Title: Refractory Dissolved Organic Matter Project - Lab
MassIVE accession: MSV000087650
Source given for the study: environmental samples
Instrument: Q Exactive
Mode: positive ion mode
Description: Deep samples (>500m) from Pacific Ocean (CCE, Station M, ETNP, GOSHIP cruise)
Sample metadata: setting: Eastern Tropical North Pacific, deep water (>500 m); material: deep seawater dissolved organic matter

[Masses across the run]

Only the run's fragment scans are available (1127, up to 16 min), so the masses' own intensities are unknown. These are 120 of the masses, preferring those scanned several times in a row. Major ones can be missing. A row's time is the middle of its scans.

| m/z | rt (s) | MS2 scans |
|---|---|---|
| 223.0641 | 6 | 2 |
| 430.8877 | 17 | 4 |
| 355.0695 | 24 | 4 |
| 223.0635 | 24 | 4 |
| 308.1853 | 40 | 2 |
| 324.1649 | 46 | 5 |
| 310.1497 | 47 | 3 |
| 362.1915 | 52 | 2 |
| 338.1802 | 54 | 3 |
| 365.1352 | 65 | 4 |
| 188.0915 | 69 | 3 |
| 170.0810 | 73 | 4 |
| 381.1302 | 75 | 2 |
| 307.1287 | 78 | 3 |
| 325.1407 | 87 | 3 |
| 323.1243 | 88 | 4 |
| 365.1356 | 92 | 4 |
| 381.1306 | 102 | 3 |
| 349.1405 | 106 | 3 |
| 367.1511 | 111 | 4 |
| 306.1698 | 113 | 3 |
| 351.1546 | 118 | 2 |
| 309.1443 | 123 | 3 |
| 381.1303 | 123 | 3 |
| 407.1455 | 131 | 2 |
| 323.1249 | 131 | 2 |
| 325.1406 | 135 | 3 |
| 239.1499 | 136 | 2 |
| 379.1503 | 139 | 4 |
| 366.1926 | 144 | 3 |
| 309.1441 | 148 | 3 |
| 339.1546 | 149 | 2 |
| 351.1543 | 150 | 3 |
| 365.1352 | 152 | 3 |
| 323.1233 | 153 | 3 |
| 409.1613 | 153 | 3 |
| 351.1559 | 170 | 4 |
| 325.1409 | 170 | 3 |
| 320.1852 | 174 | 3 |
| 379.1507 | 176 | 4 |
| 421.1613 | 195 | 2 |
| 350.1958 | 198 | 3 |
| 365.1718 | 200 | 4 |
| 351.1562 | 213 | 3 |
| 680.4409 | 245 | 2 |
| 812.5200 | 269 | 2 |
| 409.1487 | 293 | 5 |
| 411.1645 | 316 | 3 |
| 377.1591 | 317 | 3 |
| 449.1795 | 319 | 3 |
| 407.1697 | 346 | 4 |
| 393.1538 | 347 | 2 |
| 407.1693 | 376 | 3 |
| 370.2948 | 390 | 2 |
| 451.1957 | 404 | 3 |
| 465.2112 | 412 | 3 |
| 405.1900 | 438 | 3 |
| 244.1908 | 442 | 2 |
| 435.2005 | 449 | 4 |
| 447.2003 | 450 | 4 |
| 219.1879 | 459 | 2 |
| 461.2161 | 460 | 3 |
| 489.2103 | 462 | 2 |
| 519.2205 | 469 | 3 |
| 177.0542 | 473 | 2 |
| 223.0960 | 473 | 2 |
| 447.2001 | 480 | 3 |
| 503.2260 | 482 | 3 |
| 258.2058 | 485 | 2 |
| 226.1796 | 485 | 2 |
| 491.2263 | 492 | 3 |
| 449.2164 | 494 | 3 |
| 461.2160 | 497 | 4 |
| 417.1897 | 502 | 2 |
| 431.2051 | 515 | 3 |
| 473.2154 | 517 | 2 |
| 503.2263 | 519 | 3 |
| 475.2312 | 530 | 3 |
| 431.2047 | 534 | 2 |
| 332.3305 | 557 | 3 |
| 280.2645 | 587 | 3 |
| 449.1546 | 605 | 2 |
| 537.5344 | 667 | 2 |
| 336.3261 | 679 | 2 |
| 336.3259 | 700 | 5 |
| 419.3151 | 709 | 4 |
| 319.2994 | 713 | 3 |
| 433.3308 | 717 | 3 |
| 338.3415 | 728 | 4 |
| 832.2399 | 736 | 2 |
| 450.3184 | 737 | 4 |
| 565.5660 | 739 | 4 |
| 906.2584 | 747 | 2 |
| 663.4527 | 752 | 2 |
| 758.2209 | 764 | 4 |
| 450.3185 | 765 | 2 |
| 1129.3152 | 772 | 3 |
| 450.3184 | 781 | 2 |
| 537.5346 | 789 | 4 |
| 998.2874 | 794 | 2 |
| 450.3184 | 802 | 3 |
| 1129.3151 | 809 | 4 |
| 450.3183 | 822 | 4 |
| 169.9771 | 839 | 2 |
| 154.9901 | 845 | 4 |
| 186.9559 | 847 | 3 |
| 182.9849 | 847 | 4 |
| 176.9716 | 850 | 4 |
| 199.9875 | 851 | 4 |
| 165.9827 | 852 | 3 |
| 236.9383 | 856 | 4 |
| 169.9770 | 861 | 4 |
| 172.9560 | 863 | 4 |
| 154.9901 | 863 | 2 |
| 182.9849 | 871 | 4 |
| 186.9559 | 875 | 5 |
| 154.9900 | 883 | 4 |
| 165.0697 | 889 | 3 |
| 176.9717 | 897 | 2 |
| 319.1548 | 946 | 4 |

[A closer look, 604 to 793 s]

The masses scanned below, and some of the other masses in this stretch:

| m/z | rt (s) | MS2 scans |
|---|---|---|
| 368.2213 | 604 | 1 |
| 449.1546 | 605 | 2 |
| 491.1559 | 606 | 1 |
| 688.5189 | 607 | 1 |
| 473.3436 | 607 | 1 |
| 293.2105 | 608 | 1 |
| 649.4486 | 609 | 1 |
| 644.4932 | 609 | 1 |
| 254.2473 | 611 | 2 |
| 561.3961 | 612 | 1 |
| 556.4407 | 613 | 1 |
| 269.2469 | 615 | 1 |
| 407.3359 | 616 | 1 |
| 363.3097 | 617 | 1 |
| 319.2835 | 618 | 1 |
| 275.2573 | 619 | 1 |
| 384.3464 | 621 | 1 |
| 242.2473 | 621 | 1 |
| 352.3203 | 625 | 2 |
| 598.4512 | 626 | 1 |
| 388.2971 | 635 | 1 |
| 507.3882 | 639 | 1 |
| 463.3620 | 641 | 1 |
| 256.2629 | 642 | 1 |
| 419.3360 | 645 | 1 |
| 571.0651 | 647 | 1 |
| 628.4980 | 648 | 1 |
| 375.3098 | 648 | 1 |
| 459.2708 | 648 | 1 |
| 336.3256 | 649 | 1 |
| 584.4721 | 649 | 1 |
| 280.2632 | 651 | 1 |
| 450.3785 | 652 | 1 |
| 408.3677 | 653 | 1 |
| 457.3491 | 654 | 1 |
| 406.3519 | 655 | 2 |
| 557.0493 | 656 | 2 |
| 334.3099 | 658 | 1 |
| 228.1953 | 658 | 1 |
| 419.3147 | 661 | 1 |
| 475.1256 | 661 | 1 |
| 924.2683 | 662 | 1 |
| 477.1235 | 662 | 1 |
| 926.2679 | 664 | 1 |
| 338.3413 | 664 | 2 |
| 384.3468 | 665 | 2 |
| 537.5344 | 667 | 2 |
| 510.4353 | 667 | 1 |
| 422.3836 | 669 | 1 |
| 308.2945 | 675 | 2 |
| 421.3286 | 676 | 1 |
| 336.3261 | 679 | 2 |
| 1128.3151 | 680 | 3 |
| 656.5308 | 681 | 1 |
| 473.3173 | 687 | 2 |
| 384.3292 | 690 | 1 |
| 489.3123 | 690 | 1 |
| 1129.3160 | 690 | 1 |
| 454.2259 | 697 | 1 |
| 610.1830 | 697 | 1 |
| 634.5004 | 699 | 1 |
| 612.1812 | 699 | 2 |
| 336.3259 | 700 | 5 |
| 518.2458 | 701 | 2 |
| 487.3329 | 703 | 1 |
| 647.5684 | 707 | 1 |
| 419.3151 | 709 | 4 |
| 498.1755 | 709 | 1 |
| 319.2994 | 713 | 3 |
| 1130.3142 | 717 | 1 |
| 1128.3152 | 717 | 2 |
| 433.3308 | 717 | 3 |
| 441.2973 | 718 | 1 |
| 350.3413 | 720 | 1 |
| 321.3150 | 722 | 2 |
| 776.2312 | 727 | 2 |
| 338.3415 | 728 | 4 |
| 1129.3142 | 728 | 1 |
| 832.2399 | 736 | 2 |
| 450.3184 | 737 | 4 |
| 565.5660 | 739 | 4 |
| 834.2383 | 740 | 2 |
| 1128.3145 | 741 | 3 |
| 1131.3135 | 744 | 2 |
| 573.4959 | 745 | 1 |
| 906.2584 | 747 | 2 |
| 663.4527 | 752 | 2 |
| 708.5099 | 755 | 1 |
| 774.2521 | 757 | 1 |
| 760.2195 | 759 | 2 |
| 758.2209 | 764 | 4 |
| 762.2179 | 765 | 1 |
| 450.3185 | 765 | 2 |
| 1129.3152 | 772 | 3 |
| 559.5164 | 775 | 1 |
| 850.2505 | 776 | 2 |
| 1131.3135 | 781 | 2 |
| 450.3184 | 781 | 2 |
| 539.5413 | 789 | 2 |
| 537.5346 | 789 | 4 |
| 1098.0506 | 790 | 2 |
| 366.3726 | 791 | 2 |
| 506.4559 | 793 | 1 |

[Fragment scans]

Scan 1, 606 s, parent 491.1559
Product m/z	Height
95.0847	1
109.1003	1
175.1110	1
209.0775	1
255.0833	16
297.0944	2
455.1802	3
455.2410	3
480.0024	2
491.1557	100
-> By mass alone: 109.1003 C8H13+, 95.0847 C7H11+.

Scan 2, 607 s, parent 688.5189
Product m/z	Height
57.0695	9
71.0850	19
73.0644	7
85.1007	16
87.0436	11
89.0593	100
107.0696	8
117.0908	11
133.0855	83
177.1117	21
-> C34H74NO12+; most likely C34H70O12 as [M+NH4]+. No structure assigned. (p = 0.95). Likely class: Organooxygen compounds.
Candidates for C34H70O12 [M+NH4]+, with the chance of each: CCCCCCCCCCCCOCCOCCOCCOCCOCCOCCOCCOCCOCCOCCOCCO, p=0.56 | none of these, p=0.44
Peaks: 177.1117 = C8H17O4+ | 133.0855 = C6H13O3+ | 117.0908 = C6H13O2+ | 107.0696 = C4H11O3+ | 89.0593 = C4H9O2+ | 87.0436 = C4H7O2+ | 85.1007 = C6H13+ | 73.0644 = C4H9O+ | 71.0850 = C5H11+ | 57.0695 = C4H9+

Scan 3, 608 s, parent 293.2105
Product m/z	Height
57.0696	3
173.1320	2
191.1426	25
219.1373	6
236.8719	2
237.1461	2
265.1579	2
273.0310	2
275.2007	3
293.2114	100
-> C18H29O3+; most likely C18H28O3 as [M+H]+. No structure assigned. (p = 0.84).
Peaks: 293.2114 = C18H29O3+ (precursor) | 219.1373 = C14H19O2+ loss of C4H10O | 191.1426 = C13H19O+ | 173.1320 = C13H17+ | 57.0696 = C4H9+

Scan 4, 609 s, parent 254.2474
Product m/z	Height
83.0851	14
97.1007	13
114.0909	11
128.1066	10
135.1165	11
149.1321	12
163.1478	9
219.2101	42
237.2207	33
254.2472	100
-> C16H32NO+; most likely C16H31NO as [M+H]+. No structure assigned. (p = 0.90). Likely class: Fatty Acyls.
Peaks: 254.2472 = C16H32NO+ (precursor) | 237.2207 = C16H29O+ loss of NH3 | 219.2101 = C16H27+ loss of H2O + NH3 | 135.1165 = C10H15+ | 128.1066 = C7H14NO+ | 114.0909 = C6H12NO+ | 97.1007 = C7H13+ | 83.0851 = C6H11+

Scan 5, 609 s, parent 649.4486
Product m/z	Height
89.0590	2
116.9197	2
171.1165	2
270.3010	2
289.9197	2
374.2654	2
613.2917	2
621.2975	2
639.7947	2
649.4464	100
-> Tentative composition C32H66NaO11+. This ion alone may not settle the call.

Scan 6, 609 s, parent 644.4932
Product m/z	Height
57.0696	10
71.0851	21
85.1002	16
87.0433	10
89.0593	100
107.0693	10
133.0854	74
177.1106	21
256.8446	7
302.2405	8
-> Tentatively CCCCCCCCCCCCOCCOCCOCCOCCOCCOCCOCCOCCOCCOCCO or a related isomer (C32H66O11, [M+NH4]+). (p = 0.64). Likely class: Organooxygen compounds.
Peaks: 177.1106 = C8H17O4+ | 133.0854 = C6H13O3+ | 107.0693 = C4H11O3+ | 89.0593 = C4H9O2+ | 87.0433 = C4H7O2+ | 85.1002 = C6H13+ | 71.0851 = C5H11+ | 57.0696 = C4H9+

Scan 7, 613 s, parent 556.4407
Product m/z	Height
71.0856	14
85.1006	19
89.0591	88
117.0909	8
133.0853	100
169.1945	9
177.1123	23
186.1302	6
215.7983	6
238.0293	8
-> C28H62NO9+; most likely C28H58O9 as [M+NH4]+. No structure assigned. (p = 0.93). Likely class: Organooxygen compounds.
Candidates for C28H58O9 [M+NH4]+, with the chance of each: Octaethylene glycol monododecyl ether, CCCCCCCCCCCCOCCOCCOCCOCCOCCOCCOCCOCCO, p=0.49 | none of these, p=0.51
Peaks: 177.1123 = C8H17O4+ | 169.1945 = C12H25+ | 133.0853 = C6H13O3+ | 117.0909 = C6H13O2+ | 89.0591 = C4H9O2+ | 85.1006 = C6H13+ | 71.0856 = C5H11+

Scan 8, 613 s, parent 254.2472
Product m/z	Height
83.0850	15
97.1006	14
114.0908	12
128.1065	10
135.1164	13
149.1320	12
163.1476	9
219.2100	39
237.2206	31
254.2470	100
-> C16H32NO+; most likely C16H31NO as [M+H]+. No structure assigned. (p = 0.90). Likely class: Fatty Acyls.
Peaks: 254.2470 = C16H32NO+ (precursor) | 237.2206 = C16H29O+ loss of NH3 | 219.2100 = C16H27+ loss of H2O + NH3 | 135.1164 = C10H15+ | 128.1065 = C7H14NO+ | 114.0908 = C6H12NO+ | 97.1006 = C7H13+ | 83.0850 = C6H11+

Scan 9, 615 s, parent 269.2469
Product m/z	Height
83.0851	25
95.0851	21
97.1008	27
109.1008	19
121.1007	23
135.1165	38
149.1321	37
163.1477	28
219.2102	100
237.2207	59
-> Composition C17H33O2+; not identified further. (p = 1.00). Likely class: Fatty Acyls.
Candidates for C17H34O3 [M+H-H2O]+, with the chance of each: methyl 7-hydroxyhexadecanoate, CCCCCCCCCC(O)CCCCCC(=O)OC, p=0.07 | methyl 10-hydroxyhexadecanoate, CCCCCCC(O)CCCCCCCCC(=O)OC, p=0.07 | methyl 8-hydroxyhexadecanoate, CCCCCCCCC(O)CCCCCCC(=O)OC, p=0.06 | methyl 6-hydroxyhexadecanoate, CCCCCCCCCCC(O)CCCCC(=O)OC, p=0.05 | methyl 9-hydroxyhexadecanoate, CCCCCCCC(O)CCCCCCCC(=O)OC, p=0.03 | none of these, p=0.72
Peaks: 237.2207 = C16H29O+ loss of CH4O | 219.2102 = C16H27+ | 135.1165 = C10H15+ | 121.1007 = C9H13+ | 109.1008 = C8H13+ | 97.1008 = C7H13+ | 95.0851 = C7H11+ | 83.0851 = C6H11+

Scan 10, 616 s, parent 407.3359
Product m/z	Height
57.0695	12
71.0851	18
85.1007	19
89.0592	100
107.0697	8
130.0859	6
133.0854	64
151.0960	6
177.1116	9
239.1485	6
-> C22H46O6, [M+H]+: Laureth-5 or an isomer (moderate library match). CCCCCCCCCCCCOCCOCCOCCOCCOCCO Chain, branch and double-bond positions are not determined.
Peaks: 239.1485 = C10H23O6+ | 151.0960 = C6H15O4+ | 85.1007 = C6H13+ | 71.0851 = C5H11+ | 57.0695 = C4H9+

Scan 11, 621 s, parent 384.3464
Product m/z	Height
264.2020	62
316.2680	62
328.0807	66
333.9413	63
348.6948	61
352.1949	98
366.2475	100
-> Tentative composition C23H46NO3+.

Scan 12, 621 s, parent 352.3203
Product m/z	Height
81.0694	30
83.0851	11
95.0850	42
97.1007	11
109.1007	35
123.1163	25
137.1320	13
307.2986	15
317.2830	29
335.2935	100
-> Tentatively the lipid FA 22:3 (C22H38O2, [M+NH4]+). (p = 0.54).
Peaks: 335.2935 = C22H39O2+ loss of NH3 | 317.2830 = C22H37O+ loss of H2O + NH3 | 307.2986 = C21H39O+ loss of CH3NO | 137.1320 = C10H17+ | 123.1163 = C9H15+ | 109.1007 = C8H13+ | 97.1007 = C7H13+ | 95.0850 = C7H11+ | 83.0851 = C6H11+ | 81.0694 = C6H9+

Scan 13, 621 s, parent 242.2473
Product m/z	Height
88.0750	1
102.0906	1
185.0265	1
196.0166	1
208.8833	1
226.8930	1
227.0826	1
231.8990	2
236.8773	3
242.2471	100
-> By mass alone: 102.0906 C5H12NO+, 88.0750 C4H10NO+.

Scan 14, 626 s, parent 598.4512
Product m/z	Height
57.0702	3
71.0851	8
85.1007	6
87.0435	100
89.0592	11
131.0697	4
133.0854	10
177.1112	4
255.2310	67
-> Level 3: related to the [M+NH4]+ ion of Polidocanol, CCCCCCCCCCCCOCCOCCOCCOCCOCCOCCOCCOCCOCCO, with -H2 (-2.0157 Da). Ion C30H64NO10+, neutral C30H60O10. Treat the relationship as a lead only.
Peaks: 255.2310 = C16H31O2+ | 177.1112 = C8H17O4+ | 133.0854 = C6H13O3+ | 131.0697 = C6H11O3+ | 89.0592 = C4H9O2+ | 87.0435 = C4H7O2+ | 85.1007 = C6H13+ | 71.0851 = C5H11+ | 57.0702 = C4H9+

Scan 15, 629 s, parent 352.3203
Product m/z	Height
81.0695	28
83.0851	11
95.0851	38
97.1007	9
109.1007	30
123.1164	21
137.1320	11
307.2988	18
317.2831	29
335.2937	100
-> Composition C22H42NO2+; not identified further. (p = 0.99).
Peaks: 335.2937 = C22H39O2+ loss of NH3 | 317.2831 = C22H37O+ loss of H2O + NH3 | 307.2988 = C21H39O+ loss of CH3NO | 137.1320 = C10H17+ | 123.1164 = C9H15+ | 109.1007 = C8H13+ | 97.1007 = C7H13+ | 95.0851 = C7H11+ | 83.0851 = C6H11+ | 81.0695 = C6H9+

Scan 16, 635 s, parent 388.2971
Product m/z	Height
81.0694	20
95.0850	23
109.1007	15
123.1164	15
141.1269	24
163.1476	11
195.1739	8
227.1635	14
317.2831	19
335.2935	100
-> Formula candidates: C21H43NO3P+ 0.11. By mass alone: 163.1476 C12H19+, 141.1269 C9H17O+, 123.1164 C9H15+, 109.1007 C8H13+, 95.0850 C7H11+, 81.0694 C6H9+.

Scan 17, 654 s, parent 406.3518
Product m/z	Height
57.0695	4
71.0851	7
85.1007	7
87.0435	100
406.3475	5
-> Composition C22H48NO5+; not identified further. (p = 0.98).
Peaks: 406.3475 = C22H48NO5+ (precursor) | 87.0435 = C4H7O2+ | 85.1007 = C6H13+ | 71.0851 = C5H11+

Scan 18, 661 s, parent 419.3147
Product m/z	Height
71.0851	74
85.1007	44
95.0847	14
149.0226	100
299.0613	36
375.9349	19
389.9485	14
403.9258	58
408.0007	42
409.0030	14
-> Tentatively Maxacalcitol, C=C1C(=CC=C2CCCC3(C)C2CCC3C(C)OCCC(C)(C)O)CC(O)CC1O (C26H42O4, [M+H]+). (p = 0.57). Likely class: Benzene and substituted derivatives.
Candidates for C26H42O4 [M+H]+, with the chance of each: Maxacalcitol, C=C1C(=CC=C2CCCC3(C)C2CCC3C(C)OCCC(C)(C)O)CC(O)CC1O, p=0.57 | Diisononyl phthalate, CC(C)CCCCCCOC(=O)c1ccccc1C(=O)OCCCCCCC(C)C, p=0.06 | Octyl decyl phthalate, CCCCCCCCCCOC(=O)c1ccccc1C(=O)OCCCCCCCC, p=0.04 | none of these, p=0.33
Peaks: 149.0226 = C8H5O3+ | 95.0847 = C7H11+ | 85.1007 = C6H13+ | 71.0851 = C5H11+

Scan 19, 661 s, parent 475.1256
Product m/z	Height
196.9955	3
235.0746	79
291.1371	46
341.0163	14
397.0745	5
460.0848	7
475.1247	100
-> Tentative composition C28H28BrO2+. (p = 0.53).
Peaks: 475.1247 = C28H28BrO2+ (precursor) | 341.0163 = C18H14BrO2+ | 291.1371 = C20H19O2+ | 235.0746 = C16H11O2+

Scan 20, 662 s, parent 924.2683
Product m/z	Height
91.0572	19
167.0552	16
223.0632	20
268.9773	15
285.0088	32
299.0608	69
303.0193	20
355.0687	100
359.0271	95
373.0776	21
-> Reads as siloxane background ion. (p = 0.95)

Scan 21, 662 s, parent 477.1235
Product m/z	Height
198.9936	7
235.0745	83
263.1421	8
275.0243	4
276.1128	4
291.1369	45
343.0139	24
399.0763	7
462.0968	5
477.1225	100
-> Formula candidates: C23H26ClN2O5S+ 0.15; C26H23Cl2N4O+ 0.09.

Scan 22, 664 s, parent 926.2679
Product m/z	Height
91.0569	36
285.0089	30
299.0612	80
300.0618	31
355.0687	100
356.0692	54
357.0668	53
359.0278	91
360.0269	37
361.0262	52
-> Reads as siloxane background ion. (p = 0.95)

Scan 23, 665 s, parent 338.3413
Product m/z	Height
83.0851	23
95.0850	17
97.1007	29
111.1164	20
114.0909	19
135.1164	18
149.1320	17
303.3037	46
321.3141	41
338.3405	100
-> C22H44NO+; most likely C22H43NO as [M+H]+. No structure assigned. (p = 0.99). Likely class: Fatty Acyls.
Peaks: 338.3405 = C22H44NO+ (precursor) | 321.3141 = C22H41O+ loss of NH3 | 303.3037 = C22H39+ loss of H2O + NH3 | 149.1320 = C11H17+ | 135.1164 = C10H15+ | 114.0909 = C6H12NO+ | 111.1164 = C8H15+ | 97.1007 = C7H13+ | 95.0850 = C7H11+ | 83.0851 = C6H11+

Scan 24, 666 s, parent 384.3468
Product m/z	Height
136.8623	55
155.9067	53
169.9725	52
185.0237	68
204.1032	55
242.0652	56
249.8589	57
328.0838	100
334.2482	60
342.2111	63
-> Composition C23H46NO3+; not identified further. This scan alone may not settle the call.

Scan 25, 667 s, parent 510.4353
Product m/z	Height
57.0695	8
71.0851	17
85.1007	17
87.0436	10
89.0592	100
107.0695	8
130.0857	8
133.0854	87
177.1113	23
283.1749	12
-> Tentatively CCCCCCCCCCCCCCCOCCOCCOCCOCCOCCOCCO or a related isomer (C27H56O7, [M+NH4]+). (p = 0.62). Likely class: Organooxygen compounds.
Peaks: 283.1749 = C12H27O7+ | 107.0695 = C4H11O3+ | 87.0436 = C4H7O2+ | 85.1007 = C6H13+ | 71.0851 = C5H11+ | 57.0695 = C4H9+

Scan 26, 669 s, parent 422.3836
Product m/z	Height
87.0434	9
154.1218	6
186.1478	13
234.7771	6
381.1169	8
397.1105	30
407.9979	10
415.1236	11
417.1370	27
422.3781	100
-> By mass alone: 154.1218 C9H16NO+, 87.0434 C4H7O2+.

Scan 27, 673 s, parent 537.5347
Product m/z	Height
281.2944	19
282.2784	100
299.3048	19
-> [M+H]+ of C34H68N2O2; probably N-[2-(hexadecanoylamino)ethyl]hexadecanamide, CCCCCCCCCCCCCCCC(=O)NCCNC(=O)CCCCCCCCCCCCCCC or a near isomer. (p = 0.73). Likely class: Fatty Acyls.
Peaks: 299.3048 = C18H39N2O+ | 282.2784 = C18H36NO+ | 281.2944 = C18H37N2+

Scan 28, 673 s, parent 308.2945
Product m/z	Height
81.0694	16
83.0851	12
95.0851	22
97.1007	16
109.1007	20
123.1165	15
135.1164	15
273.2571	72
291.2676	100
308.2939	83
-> Composition C20H38NO+; not identified further. (p = 0.99).
Peaks: 308.2939 = C20H38NO+ (precursor) | 291.2676 = C20H35O+ loss of NH3 | 273.2571 = C20H33+ loss of H2O + NH3 | 135.1164 = C10H15+ | 123.1165 = C9H15+ | 109.1007 = C8H13+ | 97.1007 = C7H13+ | 95.0851 = C7H11+ | 83.0851 = C6H11+ | 81.0694 = C6H9+

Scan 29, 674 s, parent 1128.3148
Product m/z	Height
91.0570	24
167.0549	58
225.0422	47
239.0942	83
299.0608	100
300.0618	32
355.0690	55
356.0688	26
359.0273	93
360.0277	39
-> Reads as siloxane background ion. (p = 0.95)

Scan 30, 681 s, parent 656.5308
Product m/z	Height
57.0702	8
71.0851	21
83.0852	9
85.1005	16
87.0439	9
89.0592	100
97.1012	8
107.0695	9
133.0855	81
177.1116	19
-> Tentatively CCCCCCCCCCCCCCCCOCCOCCOCCOCCOCCOCCOCCOCCOCCO or a related isomer (C34H70O10, [M+NH4]+). (p = 0.69).
Peaks: 107.0695 = C4H11O3+ | 97.1012 = C7H13+ | 87.0439 = C4H7O2+ | 85.1005 = C6H13+ | 83.0852 = C6H11+ | 71.0851 = C5H11+ | 57.0702 = C4H9+

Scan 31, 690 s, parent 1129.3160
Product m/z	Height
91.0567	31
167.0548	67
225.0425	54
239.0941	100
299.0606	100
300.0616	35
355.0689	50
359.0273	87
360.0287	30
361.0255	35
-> Reads as siloxane background ion. (p = 0.95)

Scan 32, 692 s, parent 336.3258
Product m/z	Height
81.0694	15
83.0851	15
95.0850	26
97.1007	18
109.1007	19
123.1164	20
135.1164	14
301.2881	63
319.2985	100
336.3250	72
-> Composition C22H42NO+; not identified further. (p = 0.98).
Peaks: 336.3250 = C22H42NO+ (precursor) | 319.2985 = C22H39O+ loss of NH3 | 301.2881 = C22H37+ loss of H2O + NH3 | 135.1164 = C10H15+ | 123.1164 = C9H15+ | 109.1007 = C8H13+ | 97.1007 = C7H13+ | 95.0850 = C7H11+ | 83.0851 = C6H11+ | 81.0694 = C6H9+

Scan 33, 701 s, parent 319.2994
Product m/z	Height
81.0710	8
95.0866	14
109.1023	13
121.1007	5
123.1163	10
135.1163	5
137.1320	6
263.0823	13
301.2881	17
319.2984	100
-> Composition C22H39O+; not identified further. (p = 1.00).
Peaks: 319.2984 = C22H39O+ (precursor) | 301.2881 = C22H37+ loss of H2O | 137.1320 = C10H17+ | 135.1163 = C10H15+ | 123.1163 = C9H15+ | 121.1007 = C9H13+

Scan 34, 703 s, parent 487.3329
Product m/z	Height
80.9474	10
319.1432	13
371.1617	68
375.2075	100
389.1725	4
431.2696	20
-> C30H48O3P+; most likely C30H47O3P as [M+H]+. No structure assigned. This scan alone may not settle the call. (p = 0.74).
Candidates for C30H47O3P [M+H]+, with the chance of each: bis(2,4-ditert-butylphenyl) ethyl phosphite, CCOP(Oc1ccc(C(C)(C)C)cc1C(C)(C)C)Oc1ccc(C(C)(C)C)cc1C(C)(C)C, p=0.21 | none of these, p=0.79
Peaks: 431.2696 = C26H40O3P+ loss of C4H8 | 375.2075 = C22H32O3P+

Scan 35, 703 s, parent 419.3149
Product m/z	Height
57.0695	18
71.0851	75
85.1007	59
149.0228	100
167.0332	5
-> Best formula C26H42O4 as [M+H]+; not identified further.
Peaks: 167.0332 = C8H7O4+ | 149.0228 = C8H5O3+ | 85.1007 = C6H13+ | 71.0851 = C5H11+ | 57.0695 = C4H9+

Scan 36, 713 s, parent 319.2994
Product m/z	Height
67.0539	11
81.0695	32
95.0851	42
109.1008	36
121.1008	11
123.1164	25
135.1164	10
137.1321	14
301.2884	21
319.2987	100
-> Composition C22H39O+; not identified further. (p = 1.00). Likely class: Fatty Acyls.
Peaks: 319.2987 = C22H39O+ (precursor) | 301.2884 = C22H37+ loss of H2O | 137.1321 = C10H17+ | 135.1164 = C10H15+ | 123.1164 = C9H15+ | 121.1008 = C9H13+ | 109.1008 = C8H13+ | 95.0851 = C7H11+ | 81.0695 = C6H9+ | 67.0539 = C5H7+

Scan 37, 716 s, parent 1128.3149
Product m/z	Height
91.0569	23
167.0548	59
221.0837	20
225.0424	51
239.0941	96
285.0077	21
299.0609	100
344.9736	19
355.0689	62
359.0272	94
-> Reads as siloxane background ion. (p = 0.95)

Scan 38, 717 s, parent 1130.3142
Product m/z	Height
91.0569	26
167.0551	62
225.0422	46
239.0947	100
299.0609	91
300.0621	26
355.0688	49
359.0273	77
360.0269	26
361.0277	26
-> Reads as siloxane background ion. (p = 0.95)

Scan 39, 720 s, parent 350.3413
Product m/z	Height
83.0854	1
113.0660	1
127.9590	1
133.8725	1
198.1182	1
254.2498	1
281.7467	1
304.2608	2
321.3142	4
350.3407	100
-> Tentative composition C23H44NO+.

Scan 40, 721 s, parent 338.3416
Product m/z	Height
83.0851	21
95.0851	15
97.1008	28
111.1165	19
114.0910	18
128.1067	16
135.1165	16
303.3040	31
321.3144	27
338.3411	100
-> C22H44NO+; most likely C22H43NO as [M+H]+. No structure assigned. (p = 0.98). Likely class: Fatty Acyls.
Peaks: 338.3411 = C22H44NO+ (precursor) | 321.3144 = C22H41O+ loss of NH3 | 303.3040 = C22H39+ loss of H2O + NH3 | 135.1165 = C10H15+ | 128.1067 = C7H14NO+ | 114.0910 = C6H12NO+ | 111.1165 = C8H15+ | 97.1008 = C7H13+ | 95.0851 = C7H11+ | 83.0851 = C6H11+

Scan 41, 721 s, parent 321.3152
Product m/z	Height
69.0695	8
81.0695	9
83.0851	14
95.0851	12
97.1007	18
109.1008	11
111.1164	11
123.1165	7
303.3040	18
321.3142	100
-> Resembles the [M+H-H2O]+ spectrum of FA 18:1 (m/z 265.2526); the precursor differs by +C4H8. That gives C22H41O+. Probably C4H8 more (longer chain); the site is not known. The formula is firmer than the structure.
Peaks: 321.3142 = C22H41O+ (precursor) | 303.3040 = C22H39+ loss of H2O | 123.1165 = C9H15+ | 111.1164 = C8H15+ | 109.1008 = C8H13+ | 97.1007 = C7H13+ | 95.0851 = C7H11+ | 83.0851 = C6H11+ | 81.0695 = C6H9+ | 69.0695 = C5H9+

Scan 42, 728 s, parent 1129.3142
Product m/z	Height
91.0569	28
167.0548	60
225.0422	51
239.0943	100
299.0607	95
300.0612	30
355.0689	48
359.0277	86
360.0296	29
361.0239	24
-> Reads as siloxane background ion. (p = 0.95)

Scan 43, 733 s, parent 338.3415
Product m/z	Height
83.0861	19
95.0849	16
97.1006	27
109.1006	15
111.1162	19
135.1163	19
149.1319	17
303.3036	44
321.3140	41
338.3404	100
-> C22H44NO+; most likely C22H43NO as [M+H]+. No structure assigned. (p = 1.00). Likely class: Fatty Acyls.
Peaks: 338.3404 = C22H44NO+ (precursor) | 321.3140 = C22H41O+ loss of NH3 | 303.3036 = C22H39+ loss of H2O + NH3 | 149.1319 = C11H17+ | 135.1163 = C10H15+ | 111.1162 = C8H15+ | 109.1006 = C8H13+ | 97.1006 = C7H13+ | 95.0849 = C7H11+ | 83.0861 = C6H11+

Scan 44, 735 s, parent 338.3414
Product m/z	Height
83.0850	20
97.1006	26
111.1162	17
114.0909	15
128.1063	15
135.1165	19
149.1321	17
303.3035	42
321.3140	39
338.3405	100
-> C22H44NO+; most likely C22H43NO as [M+H]+. No structure assigned. (p = 0.99). Likely class: Fatty Acyls.
Peaks: 338.3405 = C22H44NO+ (precursor) | 321.3140 = C22H41O+ loss of NH3 | 303.3035 = C22H39+ loss of H2O + NH3 | 149.1321 = C11H17+ | 135.1165 = C10H15+ | 128.1063 = C7H14NO+ | 114.0909 = C6H12NO+ | 111.1162 = C8H15+ | 97.1006 = C7H13+ | 83.0850 = C6H11+

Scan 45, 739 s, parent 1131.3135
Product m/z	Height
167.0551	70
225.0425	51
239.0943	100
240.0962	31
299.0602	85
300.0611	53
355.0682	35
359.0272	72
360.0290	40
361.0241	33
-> Reads as siloxane background ion. (p = 0.95)

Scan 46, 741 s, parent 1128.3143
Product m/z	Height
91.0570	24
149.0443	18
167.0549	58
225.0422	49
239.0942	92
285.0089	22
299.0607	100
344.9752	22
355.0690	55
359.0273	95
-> Reads as siloxane background ion. (p = 0.95)

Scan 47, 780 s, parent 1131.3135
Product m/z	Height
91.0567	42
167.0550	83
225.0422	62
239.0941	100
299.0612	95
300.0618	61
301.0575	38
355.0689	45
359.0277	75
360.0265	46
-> Reads as siloxane background ion. (p = 0.95)

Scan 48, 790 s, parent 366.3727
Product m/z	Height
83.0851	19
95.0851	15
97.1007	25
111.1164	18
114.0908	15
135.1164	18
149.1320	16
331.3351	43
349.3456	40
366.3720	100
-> C24H48NO+; most likely C24H47NO as [M+H]+. No structure assigned. (p = 0.97). Likely class: Fatty Acyls.
Peaks: 366.3720 = C24H48NO+ (precursor) | 349.3456 = C24H45O+ loss of NH3 | 331.3351 = C24H43+ loss of H2O + NH3 | 149.1320 = C11H17+ | 135.1164 = C10H15+ | 114.0908 = C6H12NO+ | 111.1164 = C8H15+ | 97.1007 = C7H13+ | 95.0851 = C7H11+ | 83.0851 = C6H11+

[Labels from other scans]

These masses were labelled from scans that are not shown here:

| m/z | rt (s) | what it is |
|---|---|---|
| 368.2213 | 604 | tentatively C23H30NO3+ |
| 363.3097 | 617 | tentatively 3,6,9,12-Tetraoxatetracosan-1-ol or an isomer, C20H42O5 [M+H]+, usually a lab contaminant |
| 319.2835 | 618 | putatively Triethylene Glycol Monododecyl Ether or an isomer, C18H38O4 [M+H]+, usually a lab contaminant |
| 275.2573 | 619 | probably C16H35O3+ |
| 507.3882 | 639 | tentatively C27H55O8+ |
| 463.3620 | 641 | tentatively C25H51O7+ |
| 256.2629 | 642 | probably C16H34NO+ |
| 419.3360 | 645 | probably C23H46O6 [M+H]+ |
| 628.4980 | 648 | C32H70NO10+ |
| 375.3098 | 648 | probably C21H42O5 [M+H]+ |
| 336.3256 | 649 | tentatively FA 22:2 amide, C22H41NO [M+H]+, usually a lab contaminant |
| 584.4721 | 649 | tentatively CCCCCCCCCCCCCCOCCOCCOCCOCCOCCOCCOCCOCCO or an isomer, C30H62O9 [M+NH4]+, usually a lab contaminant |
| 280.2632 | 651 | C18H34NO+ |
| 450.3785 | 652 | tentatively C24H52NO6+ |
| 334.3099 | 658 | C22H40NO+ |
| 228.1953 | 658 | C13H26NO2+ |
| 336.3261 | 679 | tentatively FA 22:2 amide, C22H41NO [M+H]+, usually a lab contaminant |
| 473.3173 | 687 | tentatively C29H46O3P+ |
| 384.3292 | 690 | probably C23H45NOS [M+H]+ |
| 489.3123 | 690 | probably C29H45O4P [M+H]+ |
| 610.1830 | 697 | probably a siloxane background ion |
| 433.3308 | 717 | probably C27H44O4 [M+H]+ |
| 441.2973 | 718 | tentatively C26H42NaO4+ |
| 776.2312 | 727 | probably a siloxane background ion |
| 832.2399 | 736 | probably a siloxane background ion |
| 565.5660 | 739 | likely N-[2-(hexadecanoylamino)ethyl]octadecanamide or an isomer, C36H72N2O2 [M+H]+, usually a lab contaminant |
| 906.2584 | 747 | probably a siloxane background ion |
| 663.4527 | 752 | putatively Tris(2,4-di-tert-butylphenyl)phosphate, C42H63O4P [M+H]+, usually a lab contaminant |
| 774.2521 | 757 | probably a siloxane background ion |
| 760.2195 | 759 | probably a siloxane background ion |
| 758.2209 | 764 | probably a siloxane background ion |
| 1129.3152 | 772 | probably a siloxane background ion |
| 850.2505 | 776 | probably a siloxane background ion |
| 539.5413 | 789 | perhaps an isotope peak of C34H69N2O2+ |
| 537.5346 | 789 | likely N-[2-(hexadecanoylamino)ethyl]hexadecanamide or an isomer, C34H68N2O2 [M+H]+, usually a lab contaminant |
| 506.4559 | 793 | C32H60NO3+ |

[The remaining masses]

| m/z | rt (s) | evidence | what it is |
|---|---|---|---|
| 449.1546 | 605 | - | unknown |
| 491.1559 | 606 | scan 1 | unknown |
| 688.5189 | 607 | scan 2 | probably C34H70O12 [M+NH4]+ |
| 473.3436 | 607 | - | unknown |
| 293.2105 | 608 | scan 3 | probably C18H28O3 [M+H]+ |
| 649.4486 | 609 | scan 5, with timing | probably [M+Na]+ of the molecule that gives 644.4932 (tentatively CCCCCCCCCCCCOCCOCCOCCOCCOCCOCCOCCOCCOCCOCCO or an isomer), usually a lab contaminant |
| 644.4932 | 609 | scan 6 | tentatively CCCCCCCCCCCCOCCOCCOCCOCCOCCOCCOCCOCCOCCOCCO or an isomer, C32H66O11 [M+NH4]+, usually a lab contaminant |
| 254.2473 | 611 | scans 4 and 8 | probably C16H31NO [M+H]+ |
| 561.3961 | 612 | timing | probably [M+Na]+ of the molecule that gives 556.4407 (C28H58O9) |
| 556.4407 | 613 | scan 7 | probably C28H58O9 [M+NH4]+ |
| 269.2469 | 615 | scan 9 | C17H33O2+ |
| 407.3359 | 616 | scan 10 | tentatively Laureth-5 or an isomer, C22H46O6 [M+H]+, usually a lab contaminant |
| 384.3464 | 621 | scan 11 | tentatively C23H46NO3+ |
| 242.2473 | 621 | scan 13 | unknown |
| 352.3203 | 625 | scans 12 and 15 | tentatively FA 22:3, C22H38O2 [M+NH4]+ |
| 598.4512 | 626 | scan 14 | probably C30H60O10 [M+NH4]+ |
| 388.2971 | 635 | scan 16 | unknown |
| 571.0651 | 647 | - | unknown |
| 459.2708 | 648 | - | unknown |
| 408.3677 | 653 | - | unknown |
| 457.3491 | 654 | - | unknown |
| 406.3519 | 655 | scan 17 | C22H48NO5+ |
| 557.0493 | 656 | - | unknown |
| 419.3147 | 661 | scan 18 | tentatively Maxacalcitol, C26H42O4 [M+H]+ |
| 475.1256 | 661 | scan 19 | tentatively C28H28BrO2+ |
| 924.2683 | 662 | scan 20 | probably a siloxane background ion |
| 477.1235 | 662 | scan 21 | unknown |
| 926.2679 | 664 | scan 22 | probably a siloxane background ion |
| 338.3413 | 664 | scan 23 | probably C22H43NO [M+H]+ |
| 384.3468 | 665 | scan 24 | probably C23H46NO3+ |
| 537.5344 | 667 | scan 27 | likely N-[2-(hexadecanoylamino)ethyl]hexadecanamide or an isomer, C34H68N2O2 [M+H]+, usually a lab contaminant |
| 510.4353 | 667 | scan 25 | tentatively CCCCCCCCCCCCCCCOCCOCCOCCOCCOCCOCCO or an isomer, C27H56O7 [M+NH4]+, usually a lab contaminant |
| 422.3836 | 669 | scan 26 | unknown |
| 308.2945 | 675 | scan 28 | C20H38NO+ |
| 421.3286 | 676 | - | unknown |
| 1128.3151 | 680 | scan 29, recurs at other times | probably a siloxane background ion (perhaps background, or a peak's tail) |
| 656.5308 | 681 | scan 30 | tentatively CCCCCCCCCCCCCCCCOCCOCCOCCOCCOCCOCCOCCOCCOCCO or an isomer, C34H70O10 [M+NH4]+, usually a lab contaminant |
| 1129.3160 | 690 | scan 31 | probably a siloxane background ion |
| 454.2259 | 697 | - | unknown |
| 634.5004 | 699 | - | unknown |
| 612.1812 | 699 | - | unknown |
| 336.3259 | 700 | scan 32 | C22H42NO+ |
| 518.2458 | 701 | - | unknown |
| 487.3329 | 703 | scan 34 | probably C30H47O3P [M+H]+ |
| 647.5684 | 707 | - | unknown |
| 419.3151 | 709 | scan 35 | probably C26H42O4 [M+H]+ |
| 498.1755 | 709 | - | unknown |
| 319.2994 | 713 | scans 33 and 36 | C22H39O+ |
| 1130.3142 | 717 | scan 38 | probably a siloxane background ion |
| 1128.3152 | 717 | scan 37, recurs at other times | probably a siloxane background ion (perhaps background, or a peak's tail) |
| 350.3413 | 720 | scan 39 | tentatively C23H44NO+ |
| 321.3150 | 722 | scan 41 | C22H41O+ |
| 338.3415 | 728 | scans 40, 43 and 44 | probably C22H43NO [M+H]+ |
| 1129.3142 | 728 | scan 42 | probably a siloxane background ion |
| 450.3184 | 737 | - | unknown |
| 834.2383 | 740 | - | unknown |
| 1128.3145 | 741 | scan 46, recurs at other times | probably a siloxane background ion (perhaps background, or a peak's tail) |
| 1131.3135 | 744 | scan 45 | probably a siloxane background ion |
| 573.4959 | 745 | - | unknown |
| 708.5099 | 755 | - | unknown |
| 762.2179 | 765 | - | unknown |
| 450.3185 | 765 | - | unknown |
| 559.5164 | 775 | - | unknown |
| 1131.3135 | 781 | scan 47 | probably a siloxane background ion |
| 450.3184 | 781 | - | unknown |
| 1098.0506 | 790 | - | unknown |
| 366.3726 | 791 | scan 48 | probably C24H47NO [M+H]+ |

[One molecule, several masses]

- At 609 s, 2 masses probably come from one molecule, tentatively CCCCCCCCCCCCOCCOCCOCCOCCOCCOCCOCCOCCOCCOCCO or an isomer (C32H66O11), usually a lab contaminant: 644.4932 [M+NH4]+ and 649.4486 [M+Na]+.
- At 613 s, 2 masses probably come from one molecule, C28H58O9: 556.4407 [M+NH4]+ and 561.3961 [M+Na]+.